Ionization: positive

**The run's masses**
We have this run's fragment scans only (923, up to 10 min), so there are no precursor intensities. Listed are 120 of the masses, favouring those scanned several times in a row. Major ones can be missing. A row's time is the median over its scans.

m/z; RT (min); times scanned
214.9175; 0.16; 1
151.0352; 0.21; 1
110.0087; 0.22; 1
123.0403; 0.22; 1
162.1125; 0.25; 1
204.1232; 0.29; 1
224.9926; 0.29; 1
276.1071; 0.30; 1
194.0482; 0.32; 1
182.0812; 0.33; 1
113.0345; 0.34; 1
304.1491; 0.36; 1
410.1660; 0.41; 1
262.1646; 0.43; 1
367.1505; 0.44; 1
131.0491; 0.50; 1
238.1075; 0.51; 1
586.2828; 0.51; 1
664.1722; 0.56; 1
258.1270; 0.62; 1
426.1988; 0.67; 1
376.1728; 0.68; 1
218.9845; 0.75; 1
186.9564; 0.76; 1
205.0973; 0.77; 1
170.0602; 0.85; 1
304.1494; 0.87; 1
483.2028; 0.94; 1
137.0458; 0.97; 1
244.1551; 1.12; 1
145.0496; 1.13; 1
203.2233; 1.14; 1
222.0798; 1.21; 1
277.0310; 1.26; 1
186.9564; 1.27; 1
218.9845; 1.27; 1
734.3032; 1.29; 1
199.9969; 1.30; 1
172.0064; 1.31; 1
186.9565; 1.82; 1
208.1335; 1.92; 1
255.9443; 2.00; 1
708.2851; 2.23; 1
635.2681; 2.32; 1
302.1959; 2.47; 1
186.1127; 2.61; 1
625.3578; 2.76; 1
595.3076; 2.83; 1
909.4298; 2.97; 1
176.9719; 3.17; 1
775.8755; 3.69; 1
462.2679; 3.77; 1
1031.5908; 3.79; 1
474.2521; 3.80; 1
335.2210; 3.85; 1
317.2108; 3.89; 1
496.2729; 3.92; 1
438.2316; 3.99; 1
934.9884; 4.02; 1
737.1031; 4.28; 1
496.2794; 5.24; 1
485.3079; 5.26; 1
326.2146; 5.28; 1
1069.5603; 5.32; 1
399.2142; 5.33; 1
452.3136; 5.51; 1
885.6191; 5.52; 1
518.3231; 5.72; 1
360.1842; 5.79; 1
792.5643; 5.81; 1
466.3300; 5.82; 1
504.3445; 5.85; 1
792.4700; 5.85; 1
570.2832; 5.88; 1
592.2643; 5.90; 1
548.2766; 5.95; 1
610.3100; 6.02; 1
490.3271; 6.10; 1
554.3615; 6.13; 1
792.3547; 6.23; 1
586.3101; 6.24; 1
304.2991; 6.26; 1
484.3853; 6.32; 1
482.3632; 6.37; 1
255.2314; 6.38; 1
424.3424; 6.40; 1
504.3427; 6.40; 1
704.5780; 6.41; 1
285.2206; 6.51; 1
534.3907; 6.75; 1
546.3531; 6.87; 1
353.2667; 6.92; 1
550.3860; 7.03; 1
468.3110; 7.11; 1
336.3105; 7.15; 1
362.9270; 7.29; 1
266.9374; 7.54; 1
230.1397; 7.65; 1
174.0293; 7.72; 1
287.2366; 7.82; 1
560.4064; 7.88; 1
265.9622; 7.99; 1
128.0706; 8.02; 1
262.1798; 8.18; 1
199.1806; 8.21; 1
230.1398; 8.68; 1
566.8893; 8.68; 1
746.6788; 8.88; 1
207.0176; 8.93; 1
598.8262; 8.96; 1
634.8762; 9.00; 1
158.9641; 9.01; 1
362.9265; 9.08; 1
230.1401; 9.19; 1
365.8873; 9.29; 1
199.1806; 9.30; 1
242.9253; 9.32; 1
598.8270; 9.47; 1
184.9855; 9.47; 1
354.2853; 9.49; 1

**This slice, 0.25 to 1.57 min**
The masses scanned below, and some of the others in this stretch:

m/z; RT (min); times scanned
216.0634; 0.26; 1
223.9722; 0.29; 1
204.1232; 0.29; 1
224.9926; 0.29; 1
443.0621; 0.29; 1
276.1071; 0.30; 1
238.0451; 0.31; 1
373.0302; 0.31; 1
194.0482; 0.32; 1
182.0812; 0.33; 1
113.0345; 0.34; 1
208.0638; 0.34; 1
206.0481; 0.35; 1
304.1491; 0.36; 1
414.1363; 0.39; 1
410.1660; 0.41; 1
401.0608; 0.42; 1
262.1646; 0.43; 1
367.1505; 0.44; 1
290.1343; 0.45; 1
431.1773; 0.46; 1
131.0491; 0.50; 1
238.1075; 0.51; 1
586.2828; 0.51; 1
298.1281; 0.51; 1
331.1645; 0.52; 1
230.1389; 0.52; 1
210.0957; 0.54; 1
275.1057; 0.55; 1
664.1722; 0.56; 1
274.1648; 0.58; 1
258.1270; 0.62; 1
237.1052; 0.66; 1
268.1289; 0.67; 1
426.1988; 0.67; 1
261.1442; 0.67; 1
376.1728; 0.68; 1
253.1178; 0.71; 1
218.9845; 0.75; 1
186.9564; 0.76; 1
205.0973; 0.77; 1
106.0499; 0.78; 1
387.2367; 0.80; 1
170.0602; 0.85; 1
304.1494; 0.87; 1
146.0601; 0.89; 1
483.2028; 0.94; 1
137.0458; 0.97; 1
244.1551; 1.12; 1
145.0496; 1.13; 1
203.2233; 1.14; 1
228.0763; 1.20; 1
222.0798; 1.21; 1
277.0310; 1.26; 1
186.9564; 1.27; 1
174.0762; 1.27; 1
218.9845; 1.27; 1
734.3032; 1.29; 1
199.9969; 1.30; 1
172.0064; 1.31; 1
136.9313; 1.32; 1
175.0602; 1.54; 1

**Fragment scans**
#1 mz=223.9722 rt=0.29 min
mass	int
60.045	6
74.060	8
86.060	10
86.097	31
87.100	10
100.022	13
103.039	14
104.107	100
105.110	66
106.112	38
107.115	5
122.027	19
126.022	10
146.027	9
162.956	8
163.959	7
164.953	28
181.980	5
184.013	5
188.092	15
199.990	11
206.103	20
Unknown.

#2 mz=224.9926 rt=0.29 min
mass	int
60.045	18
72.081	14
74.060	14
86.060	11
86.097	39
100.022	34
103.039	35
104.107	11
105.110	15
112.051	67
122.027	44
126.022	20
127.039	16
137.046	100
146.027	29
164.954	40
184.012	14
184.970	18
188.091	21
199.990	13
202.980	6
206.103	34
Low-mass fragments fit 60.045 C2H6NO+.

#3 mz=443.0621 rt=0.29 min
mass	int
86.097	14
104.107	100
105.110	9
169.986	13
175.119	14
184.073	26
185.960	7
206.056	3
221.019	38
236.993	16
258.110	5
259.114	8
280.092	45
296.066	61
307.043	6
Low-mass fragments fit 104.107 C5H14NO+, 86.097 C5H12N+. Possible markers: 104.107 (choline).

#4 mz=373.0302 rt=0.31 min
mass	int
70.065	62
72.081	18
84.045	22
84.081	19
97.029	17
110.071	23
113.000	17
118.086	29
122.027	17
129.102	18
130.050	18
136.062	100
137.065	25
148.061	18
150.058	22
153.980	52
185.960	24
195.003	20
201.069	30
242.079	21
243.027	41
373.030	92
Low-mass fragments fit 136.062 C5H6N5+, 130.050 C5H8NO3+, 118.086 C5H12NO2+, 110.071 C5H8N3+, 97.029 C5H5O2+, 84.081 C5H10N+, 84.045 C4H6NO+, 72.081 C4H10N+, 70.065 C4H8N+. Possible markers: 136.062 (protonated adenine), 110.071 (histidine immonium), 84.081 (lysine or pipecolate immonium).

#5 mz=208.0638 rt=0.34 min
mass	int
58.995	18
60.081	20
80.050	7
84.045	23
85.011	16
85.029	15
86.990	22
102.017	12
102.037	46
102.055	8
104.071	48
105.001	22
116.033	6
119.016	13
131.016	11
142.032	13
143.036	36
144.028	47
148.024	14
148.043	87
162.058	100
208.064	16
Likely formula C7H13NO4S ([M+H]+, ion C7H14NO4S+).
Candidates for C7H13NO4S [M+H]+, with the chance of each: CC(CC(=O)O)NC(CS)C(=O)O (in silico) (0.18) | 3-(2-amino-2-carboxyethyl)sulfanylbutanoic acid, CC(CC(=O)O)SCC(N)C(=O)O (0.07) | not listed (0.75)
Peak formulas, by exact mass: 58.995 C2H3S+ | 60.081 C3H10N+ | 80.050 C5H6N+ | 84.045 C4H6NO+ | 85.011 C4H5S+ | 85.029 C4H5O2+ | 86.990 C3H3OS+ | 102.037 C4H8NS+ | 102.055 C4H8NO2+ | 104.071 C4H10NO2+ | 105.001 C3H5O2S+ | 119.016 C4H7O2S+ loss of C3H7NO2 | 131.016 C5H7O2S+ loss of C2H7NO2 | 142.032 C6H8NOS+ | 148.043 C5H10NO2S+ loss of C2H4O2 | 162.058 C6H12NO2S+ loss of CH2O2 | 208.064 precursor

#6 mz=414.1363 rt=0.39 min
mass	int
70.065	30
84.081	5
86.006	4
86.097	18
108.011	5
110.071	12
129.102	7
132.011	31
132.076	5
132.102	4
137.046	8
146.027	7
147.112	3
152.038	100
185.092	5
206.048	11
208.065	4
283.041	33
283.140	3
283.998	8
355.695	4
Low-mass fragments fit 137.046 C5H5N4O+, 129.102 C6H13N2O+, 110.071 C5H8N3+, 86.097 C5H12N+, 84.081 C5H10N+, 70.065 C4H8N+. Possible markers: 86.097 (leucine or isoleucine immonium), 70.065 (proline immonium).

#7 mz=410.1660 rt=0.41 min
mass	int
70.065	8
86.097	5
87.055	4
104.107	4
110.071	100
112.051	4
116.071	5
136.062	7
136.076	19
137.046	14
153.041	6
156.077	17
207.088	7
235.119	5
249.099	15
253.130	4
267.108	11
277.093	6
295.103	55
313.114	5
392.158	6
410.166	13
Likely formula C17H23N5O7 ([M+H]+, ion C17H24N5O7+). Class: Polypeptides.
Candidates for C17H23N5O7 [M+H]+, with the chance of each: CC(=O)NC(CC(=O)O)C(=O)NC(Cc1cnc[nH]1)C(=O)N1CCCC1C(=O)O (in silico) (0.22) | not listed (0.78)
Peak formulas, by exact mass: 70.065 C4H8N+ | 86.097 C5H12N+ | 104.107 C5H14NO+ | 110.071 C5H8N3+ | 112.051 C4H6N3O+ | 116.071 C5H10NO2+ | 136.062 C5H6N5+ | 136.076 C8H10NO+ | 137.046 C5H5N4O+ | 153.041 C5H5N4O2+ | 156.077 C6H10N3O2+ | 207.088 C9H11N4O2+ | 235.119 C11H15N4O2+ | 249.099 C11H13N4O3+ | 253.130 C11H17N4O3+ | 267.108 C11H15N4O4+ | 277.093 C12H13N4O4+ | 295.103 C12H15N4O5+ | 313.114 C12H17N4O6+ loss of C5H7NO | 392.158 C17H22N5O6+ loss of H2O | 410.166 precursor

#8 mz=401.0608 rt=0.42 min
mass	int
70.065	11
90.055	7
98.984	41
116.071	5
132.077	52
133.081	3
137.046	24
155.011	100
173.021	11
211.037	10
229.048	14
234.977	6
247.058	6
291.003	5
Low-mass fragments fit 137.046 C5H5N4O+, 116.071 C5H10NO2+, 90.055 C3H8NO2+, 70.065 C4H8N+. Ranked ion formulas (unconfirmed): C12H14N6O8P+ 0.09.

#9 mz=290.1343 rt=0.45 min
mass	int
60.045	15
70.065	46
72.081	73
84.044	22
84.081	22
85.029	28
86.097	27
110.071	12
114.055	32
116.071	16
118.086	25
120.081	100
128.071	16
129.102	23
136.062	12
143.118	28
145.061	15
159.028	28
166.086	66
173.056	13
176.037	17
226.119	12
Likely formula C11H19N3O6 ([M+H]+, ion C11H20N3O6+).
Candidates for C11H19N3O6 [M+H]+, with the chance of each: Asp-Gly-Val, CC(C)C(NC(=O)CNC(=O)C(N)CC(=O)O)C(=O)O (0.40) | Gly-Asp-Val, CC(C)C(NC(=O)C(CC(=O)O)NC(=O)CN)C(=O)O (0.04) | not listed (0.56)
Peak formulas, by exact mass: 60.045 C2H6NO+ | 70.065 C4H8N+ | 72.081 C4H10N+ | 84.044 C4H6NO+ | 84.081 C5H10N+ | 85.029 C4H5O2+ | 86.097 C5H12N+ | 110.071 C5H8N3+ | 114.055 C5H8NO2+ | 116.071 C5H10NO2+ | 118.086 C5H12NO2+ | 120.081 C8H10N+ | 128.071 C6H10NO2+ | 129.102 C6H13N2O+ | 143.118 C7H15N2O+ | 145.061 C5H9N2O3+ | 159.028 C4H5N3O4+• | 166.086 C9H12NO2+ | 173.056 C6H9N2O4+ | 226.119 C10H16N3O3+ loss of CH2O2 + H2O

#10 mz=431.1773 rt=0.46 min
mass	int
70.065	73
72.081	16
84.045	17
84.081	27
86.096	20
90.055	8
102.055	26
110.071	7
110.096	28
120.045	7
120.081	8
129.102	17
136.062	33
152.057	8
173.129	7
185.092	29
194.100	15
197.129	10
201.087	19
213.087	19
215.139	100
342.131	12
Likely formula C17H26N4O9 ([M+H]+, ion C17H27N4O9+). Class: Polypeptides.
Candidates for C17H26N4O9 [M+H]+, with the chance of each: CC(NC(=O)C(CCC(=O)O)NC(=O)C1CCCN1C(=O)C(N)CC(=O)O)C(=O)O (in silico) (0.15) | CC(NC(=O)C(CCC(=O)O)NC(=O)C(CC(=O)O)NC(=O)C1CCCN1)C(=O)O (in silico) (0.04) | Cortagen, CC(N)C(=O)NC(CCC(=O)O)C(=O)NC(CC(=O)O)C(=O)N1CCCC1C(=O)O (0.04) | not listed (0.77)
Peak formulas, by exact mass: 70.065 C4H8N+ | 72.081 C4H10N+ | 84.045 C4H6NO+ | 84.081 C5H10N+ | 86.096 C5H12N+ | 90.055 C3H8NO2+ | 102.055 C4H8NO2+ | 110.071 C5H8N3+ | 110.096 C7H12N+ | 120.045 C7H6NO+ | 120.081 C8H10N+ | 129.102 C6H13N2O+ | 173.129 C8H17N2O2+ | 185.092 C8H13N2O3+ | 197.129 C10H17N2O2+ | 201.087 C8H13N2O4+ | 213.087 C9H13N2O4+ | 215.139 C10H19N2O3+ | 342.131 C14H20N3O7+ loss of C3H7NO2

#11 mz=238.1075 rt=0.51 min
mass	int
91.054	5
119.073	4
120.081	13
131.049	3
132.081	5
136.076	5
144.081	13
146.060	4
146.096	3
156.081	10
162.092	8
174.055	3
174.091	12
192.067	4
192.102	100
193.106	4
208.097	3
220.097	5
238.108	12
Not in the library, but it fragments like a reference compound (O=C(O)C(Cc1ccccc1)NCC(O)CO) offset by -2.0157 = -H2. 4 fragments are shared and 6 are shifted. Ion C12H16NO4+, neutral C12H15NO4. Treat the relationship as a lead only.
Peak formulas, by exact mass: 91.054 C7H7+ | 120.081 C8H10N+ | 131.049 C9H7O+ | 132.081 C9H10N+ | 144.081 C10H10N+ loss of C2H6O4 | 146.096 C10H12N+ loss of C2H4O4 | 156.081 C11H10N+ | 174.091 C11H12NO+ loss of CH2O2 + H2O | 192.067 C10H10NO3+ loss of C2H6O | 192.102 C11H14NO2+ loss of CH2O2 | 220.097 C12H14NO3+ loss of H2O | 238.108 precursor

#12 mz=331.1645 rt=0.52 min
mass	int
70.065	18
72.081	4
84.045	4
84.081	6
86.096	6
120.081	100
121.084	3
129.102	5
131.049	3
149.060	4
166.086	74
The ion is C18H23N2O4+. Class: Carboxylic acids and derivatives.
Peak formulas, by exact mass: 70.065 C4H8N+ | 72.081 C4H10N+ | 84.045 C4H6NO+ | 84.081 C5H10N+ | 86.096 C5H12N+ | 120.081 C8H10N+ | 129.102 C6H13N2O+ | 166.086 C9H12NO2+

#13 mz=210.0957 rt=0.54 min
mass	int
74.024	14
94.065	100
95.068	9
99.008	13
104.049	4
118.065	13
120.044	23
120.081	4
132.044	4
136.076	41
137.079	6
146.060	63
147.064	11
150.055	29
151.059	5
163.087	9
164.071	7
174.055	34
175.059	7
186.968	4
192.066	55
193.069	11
Best structure, with high confidence: Kynurenine, Nc1ccccc1C(=O)CC(N)C(=O)O (C10H12N2O3, [M+H]+). Class: Organooxygen compounds. The selected precursor is its M+1 isotope peak.

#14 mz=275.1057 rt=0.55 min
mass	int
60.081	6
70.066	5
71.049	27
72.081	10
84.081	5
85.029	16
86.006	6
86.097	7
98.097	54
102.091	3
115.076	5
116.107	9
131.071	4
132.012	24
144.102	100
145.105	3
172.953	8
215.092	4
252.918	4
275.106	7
Ion formula probably C11H19N2O4S+. Another ion of the same compound would help confirm this.
Peak formulas, by exact mass: 60.081 C3H10N+ | 70.066 C4H8N+ | 71.049 C4H7O+ | 72.081 C4H10N+ | 84.081 C5H10N+ | 85.029 C4H5O2+ | 86.006 C3H4NS+ | 86.097 C5H12N+ | 98.097 C6H12N+ | 115.076 C6H11O2+ | 116.107 C6H14NO+ | 131.071 C6H11O3+ | 132.012 C4H6NO2S+ | 144.102 C7H14NO2+ | 275.106 precursor

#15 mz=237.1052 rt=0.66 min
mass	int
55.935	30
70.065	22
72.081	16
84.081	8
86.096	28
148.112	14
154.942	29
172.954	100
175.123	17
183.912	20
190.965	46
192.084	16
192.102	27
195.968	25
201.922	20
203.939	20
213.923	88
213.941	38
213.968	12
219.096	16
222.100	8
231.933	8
Precursor loses H2O to 219.096, CH3NO to 192.084. Low-mass fragments fit 148.112 C10H14N+, 86.096 C5H12N+, 84.081 C5H10N+, 72.081 C4H10N+, 70.065 C4H8N+. Possible markers: 86.096 (leucine or isoleucine immonium), 70.065 (proline immonium).

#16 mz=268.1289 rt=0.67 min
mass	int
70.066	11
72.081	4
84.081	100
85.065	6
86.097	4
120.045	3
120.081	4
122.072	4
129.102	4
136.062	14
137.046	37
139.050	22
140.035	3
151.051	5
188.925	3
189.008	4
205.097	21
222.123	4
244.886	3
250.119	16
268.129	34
Likely formula C12H17N3O4 ([M+H]+, ion C12H18N3O4+). Class: Carboxylic acids and derivatives.
Candidates for C12H17N3O4 [M+H]+, with the chance of each: NCCCCC(NC(=O)c1ccc[nH]c1=O)C(=O)O (in silico) (0.18) | NCCCCC(NC(=O)c1ncccc1O)C(=O)O (in silico) (0.04) | not listed (0.78)
Peak formulas, by exact mass: 70.066 C4H8N+ | 72.081 C4H10N+ | 84.081 C5H10N+ | 85.065 C5H9O+ | 139.050 C6H7N2O2+ | 151.051 C7H7N2O2+ | 205.097 C11H13N2O2+ loss of CH5NO2 | 222.123 C11H16N3O2+ loss of CH2O2 | 250.119 C12H16N3O3+ loss of H2O | 268.129 precursor

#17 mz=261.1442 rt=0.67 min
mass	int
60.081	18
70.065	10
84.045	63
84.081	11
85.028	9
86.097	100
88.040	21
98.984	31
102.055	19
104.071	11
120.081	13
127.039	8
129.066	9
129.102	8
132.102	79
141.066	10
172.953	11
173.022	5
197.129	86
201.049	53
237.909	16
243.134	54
[M+H]+ of C11H20N2O5; a weak lead is Glu-Leu, CC(C)CC(NC(=O)C(N)CCC(=O)O)C(=O)O or something close to it. Class: Carboxylic acids and derivatives.
Candidates for C11H20N2O5 [M+H]+, with the chance of each: Glu-Leu, CC(C)CC(NC(=O)C(N)CCC(=O)O)C(=O)O (0.41) | not listed (0.59)
Peak formulas, by exact mass: 60.081 C3H10N+ | 70.065 C4H8N+ | 84.045 C4H6NO+ | 84.081 C5H10N+ | 85.028 C4H5O2+ | 86.097 C5H12N+ | 88.040 C3H6NO2+ | 102.055 C4H8NO2+ | 104.071 C4H10NO2+ | 120.081 C8H10N+ | 127.039 C6H7O3+ | 129.066 C5H9N2O2+ | 129.102 C6H13N2O+ | 132.102 C6H14NO2+ | 141.066 C6H9N2O2+ | 197.129 C10H17N2O2+ loss of CH2O2 + H2O | 243.134 C11H19N2O4+ loss of H2O

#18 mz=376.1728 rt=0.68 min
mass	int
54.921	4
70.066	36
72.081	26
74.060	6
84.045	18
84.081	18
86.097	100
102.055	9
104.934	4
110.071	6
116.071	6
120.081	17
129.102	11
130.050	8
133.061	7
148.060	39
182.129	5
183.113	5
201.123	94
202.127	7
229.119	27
Likely formula C15H25N3O8 ([M+H]+, ion C15H26N3O8+).
Candidates for C15H25N3O8 [M+H]+, with the chance of each: Asp-Ile-Glu, CCC(C)C(NC(=O)C(N)CC(=O)O)C(=O)NC(CCC(=O)O)C(=O)O (0.07) | Asp-Leu-Glu, CC(C)CC(NC(=O)C(N)CC(=O)O)C(=O)NC(CCC(=O)O)C(=O)O (0.05) | not listed (0.88)
Peak formulas, by exact mass: 70.066 C4H8N+ | 72.081 C4H10N+ | 74.060 C3H8NO+ | 84.045 C4H6NO+ | 84.081 C5H10N+ | 86.097 C5H12N+ | 102.055 C4H8NO2+ | 110.071 C5H8N3+ | 116.071 C5H10NO2+ | 120.081 C8H10N+ | 129.102 C6H13N2O+ | 130.050 C5H8NO3+ | 133.061 C4H9N2O3+ | 148.060 C5H10NO4+ | 182.129 C9H16N3O+ | 183.113 C9H15N2O2+ | 201.123 C9H17N2O3+ | 229.119 C10H17N2O4+

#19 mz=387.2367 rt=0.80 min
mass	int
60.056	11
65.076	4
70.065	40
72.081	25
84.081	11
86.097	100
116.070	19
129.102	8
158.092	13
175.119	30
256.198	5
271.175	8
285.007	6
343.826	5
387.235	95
Low-mass fragments fit 158.092 C6H12N3O2+, 116.070 C5H10NO2+, 86.097 C5H12N+, 84.081 C5H10N+, 72.081 C4H10N+, 70.065 C4H8N+. Possible markers: 86.097 (leucine or isoleucine immonium), 70.065 (proline immonium).

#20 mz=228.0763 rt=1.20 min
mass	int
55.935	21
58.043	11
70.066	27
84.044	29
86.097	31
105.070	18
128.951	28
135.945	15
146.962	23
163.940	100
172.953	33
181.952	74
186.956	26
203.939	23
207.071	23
Low-mass fragments fit 105.070 C8H9+, 84.044 C4H6NO+, 70.066 C4H8N+. Possible markers: 84.044 (glutamate or glutamine fragment), 70.066 (proline immonium).

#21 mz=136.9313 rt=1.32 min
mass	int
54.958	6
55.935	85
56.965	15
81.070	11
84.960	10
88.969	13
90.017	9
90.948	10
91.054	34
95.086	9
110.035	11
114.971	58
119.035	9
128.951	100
Likely inorganic or metal-containing ion.

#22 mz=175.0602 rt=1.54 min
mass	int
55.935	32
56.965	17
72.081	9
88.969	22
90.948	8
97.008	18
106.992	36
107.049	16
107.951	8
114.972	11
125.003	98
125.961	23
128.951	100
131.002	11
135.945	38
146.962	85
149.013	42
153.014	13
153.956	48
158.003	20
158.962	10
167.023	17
Low-mass fragments fit 107.049 C7H7O+.

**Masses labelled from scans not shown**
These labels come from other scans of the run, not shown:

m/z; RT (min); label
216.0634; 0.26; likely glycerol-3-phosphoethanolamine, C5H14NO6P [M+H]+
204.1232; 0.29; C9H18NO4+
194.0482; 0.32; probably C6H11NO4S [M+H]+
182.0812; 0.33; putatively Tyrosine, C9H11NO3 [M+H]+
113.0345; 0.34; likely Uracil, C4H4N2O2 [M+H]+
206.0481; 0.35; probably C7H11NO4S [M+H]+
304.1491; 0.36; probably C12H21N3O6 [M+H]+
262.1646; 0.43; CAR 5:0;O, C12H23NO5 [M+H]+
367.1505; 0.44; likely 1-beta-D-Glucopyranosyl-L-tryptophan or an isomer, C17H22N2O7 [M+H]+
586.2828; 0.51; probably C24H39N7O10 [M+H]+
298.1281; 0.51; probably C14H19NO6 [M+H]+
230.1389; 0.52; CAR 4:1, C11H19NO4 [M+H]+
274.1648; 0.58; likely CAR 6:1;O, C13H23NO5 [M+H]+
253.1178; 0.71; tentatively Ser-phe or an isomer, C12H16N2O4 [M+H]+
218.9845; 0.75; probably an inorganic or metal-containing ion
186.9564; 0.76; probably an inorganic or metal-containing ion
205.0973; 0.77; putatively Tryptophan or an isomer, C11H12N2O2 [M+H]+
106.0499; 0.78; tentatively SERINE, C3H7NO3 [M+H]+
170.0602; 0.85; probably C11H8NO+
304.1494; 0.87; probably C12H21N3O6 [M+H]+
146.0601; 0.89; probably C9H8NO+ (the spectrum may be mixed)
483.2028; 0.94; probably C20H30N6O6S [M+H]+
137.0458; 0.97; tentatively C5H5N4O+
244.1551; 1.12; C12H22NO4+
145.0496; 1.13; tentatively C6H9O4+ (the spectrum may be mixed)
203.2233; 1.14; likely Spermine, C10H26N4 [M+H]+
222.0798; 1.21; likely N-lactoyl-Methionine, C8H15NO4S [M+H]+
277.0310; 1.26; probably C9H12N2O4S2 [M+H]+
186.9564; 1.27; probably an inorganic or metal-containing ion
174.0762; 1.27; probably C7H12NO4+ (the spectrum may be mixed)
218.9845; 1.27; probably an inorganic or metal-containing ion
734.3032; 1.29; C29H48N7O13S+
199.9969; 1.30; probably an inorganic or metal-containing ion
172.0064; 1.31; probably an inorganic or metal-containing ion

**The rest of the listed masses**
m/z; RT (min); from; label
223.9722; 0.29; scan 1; unlabelled
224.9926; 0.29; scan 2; unlabelled
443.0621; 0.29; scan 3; unlabelled
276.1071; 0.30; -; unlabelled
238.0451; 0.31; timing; probably [M+Na]+ of the molecule that gives 216.0634 (likely glycerol-3-phosphoethanolamine)
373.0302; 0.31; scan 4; unlabelled
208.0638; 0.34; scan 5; probably C7H13NO4S [M+H]+
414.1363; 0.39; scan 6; unlabelled
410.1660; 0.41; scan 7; probably C17H23N5O7 [M+H]+
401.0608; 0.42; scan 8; unlabelled
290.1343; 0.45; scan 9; probably C11H19N3O6 [M+H]+
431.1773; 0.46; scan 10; probably C17H26N4O9 [M+H]+
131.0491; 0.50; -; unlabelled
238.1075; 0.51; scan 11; C12H16NO4+
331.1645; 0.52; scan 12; C18H23N2O4+
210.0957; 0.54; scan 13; perhaps an isotope peak of C10H13N2O3+
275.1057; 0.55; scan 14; tentatively C11H19N2O4S+
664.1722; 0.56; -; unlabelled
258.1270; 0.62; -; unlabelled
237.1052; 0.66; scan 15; unlabelled
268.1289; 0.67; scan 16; probably C12H17N3O4 [M+H]+
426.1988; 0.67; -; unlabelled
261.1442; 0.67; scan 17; tentatively Glu-Leu or an isomer, C11H20N2O5 [M+H]+
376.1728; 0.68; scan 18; probably C15H25N3O8 [M+H]+
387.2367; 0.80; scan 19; unlabelled
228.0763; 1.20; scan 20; unlabelled
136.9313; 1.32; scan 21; probably an inorganic or metal-containing ion
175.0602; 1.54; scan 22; unlabelled

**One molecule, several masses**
- At 0.26 min, 2 masses probably come from one molecule, likely glycerol-3-phosphoethanolamine (C5H14NO6P): 216.0634 [M+H]+ and 238.0451 [M+Na]+.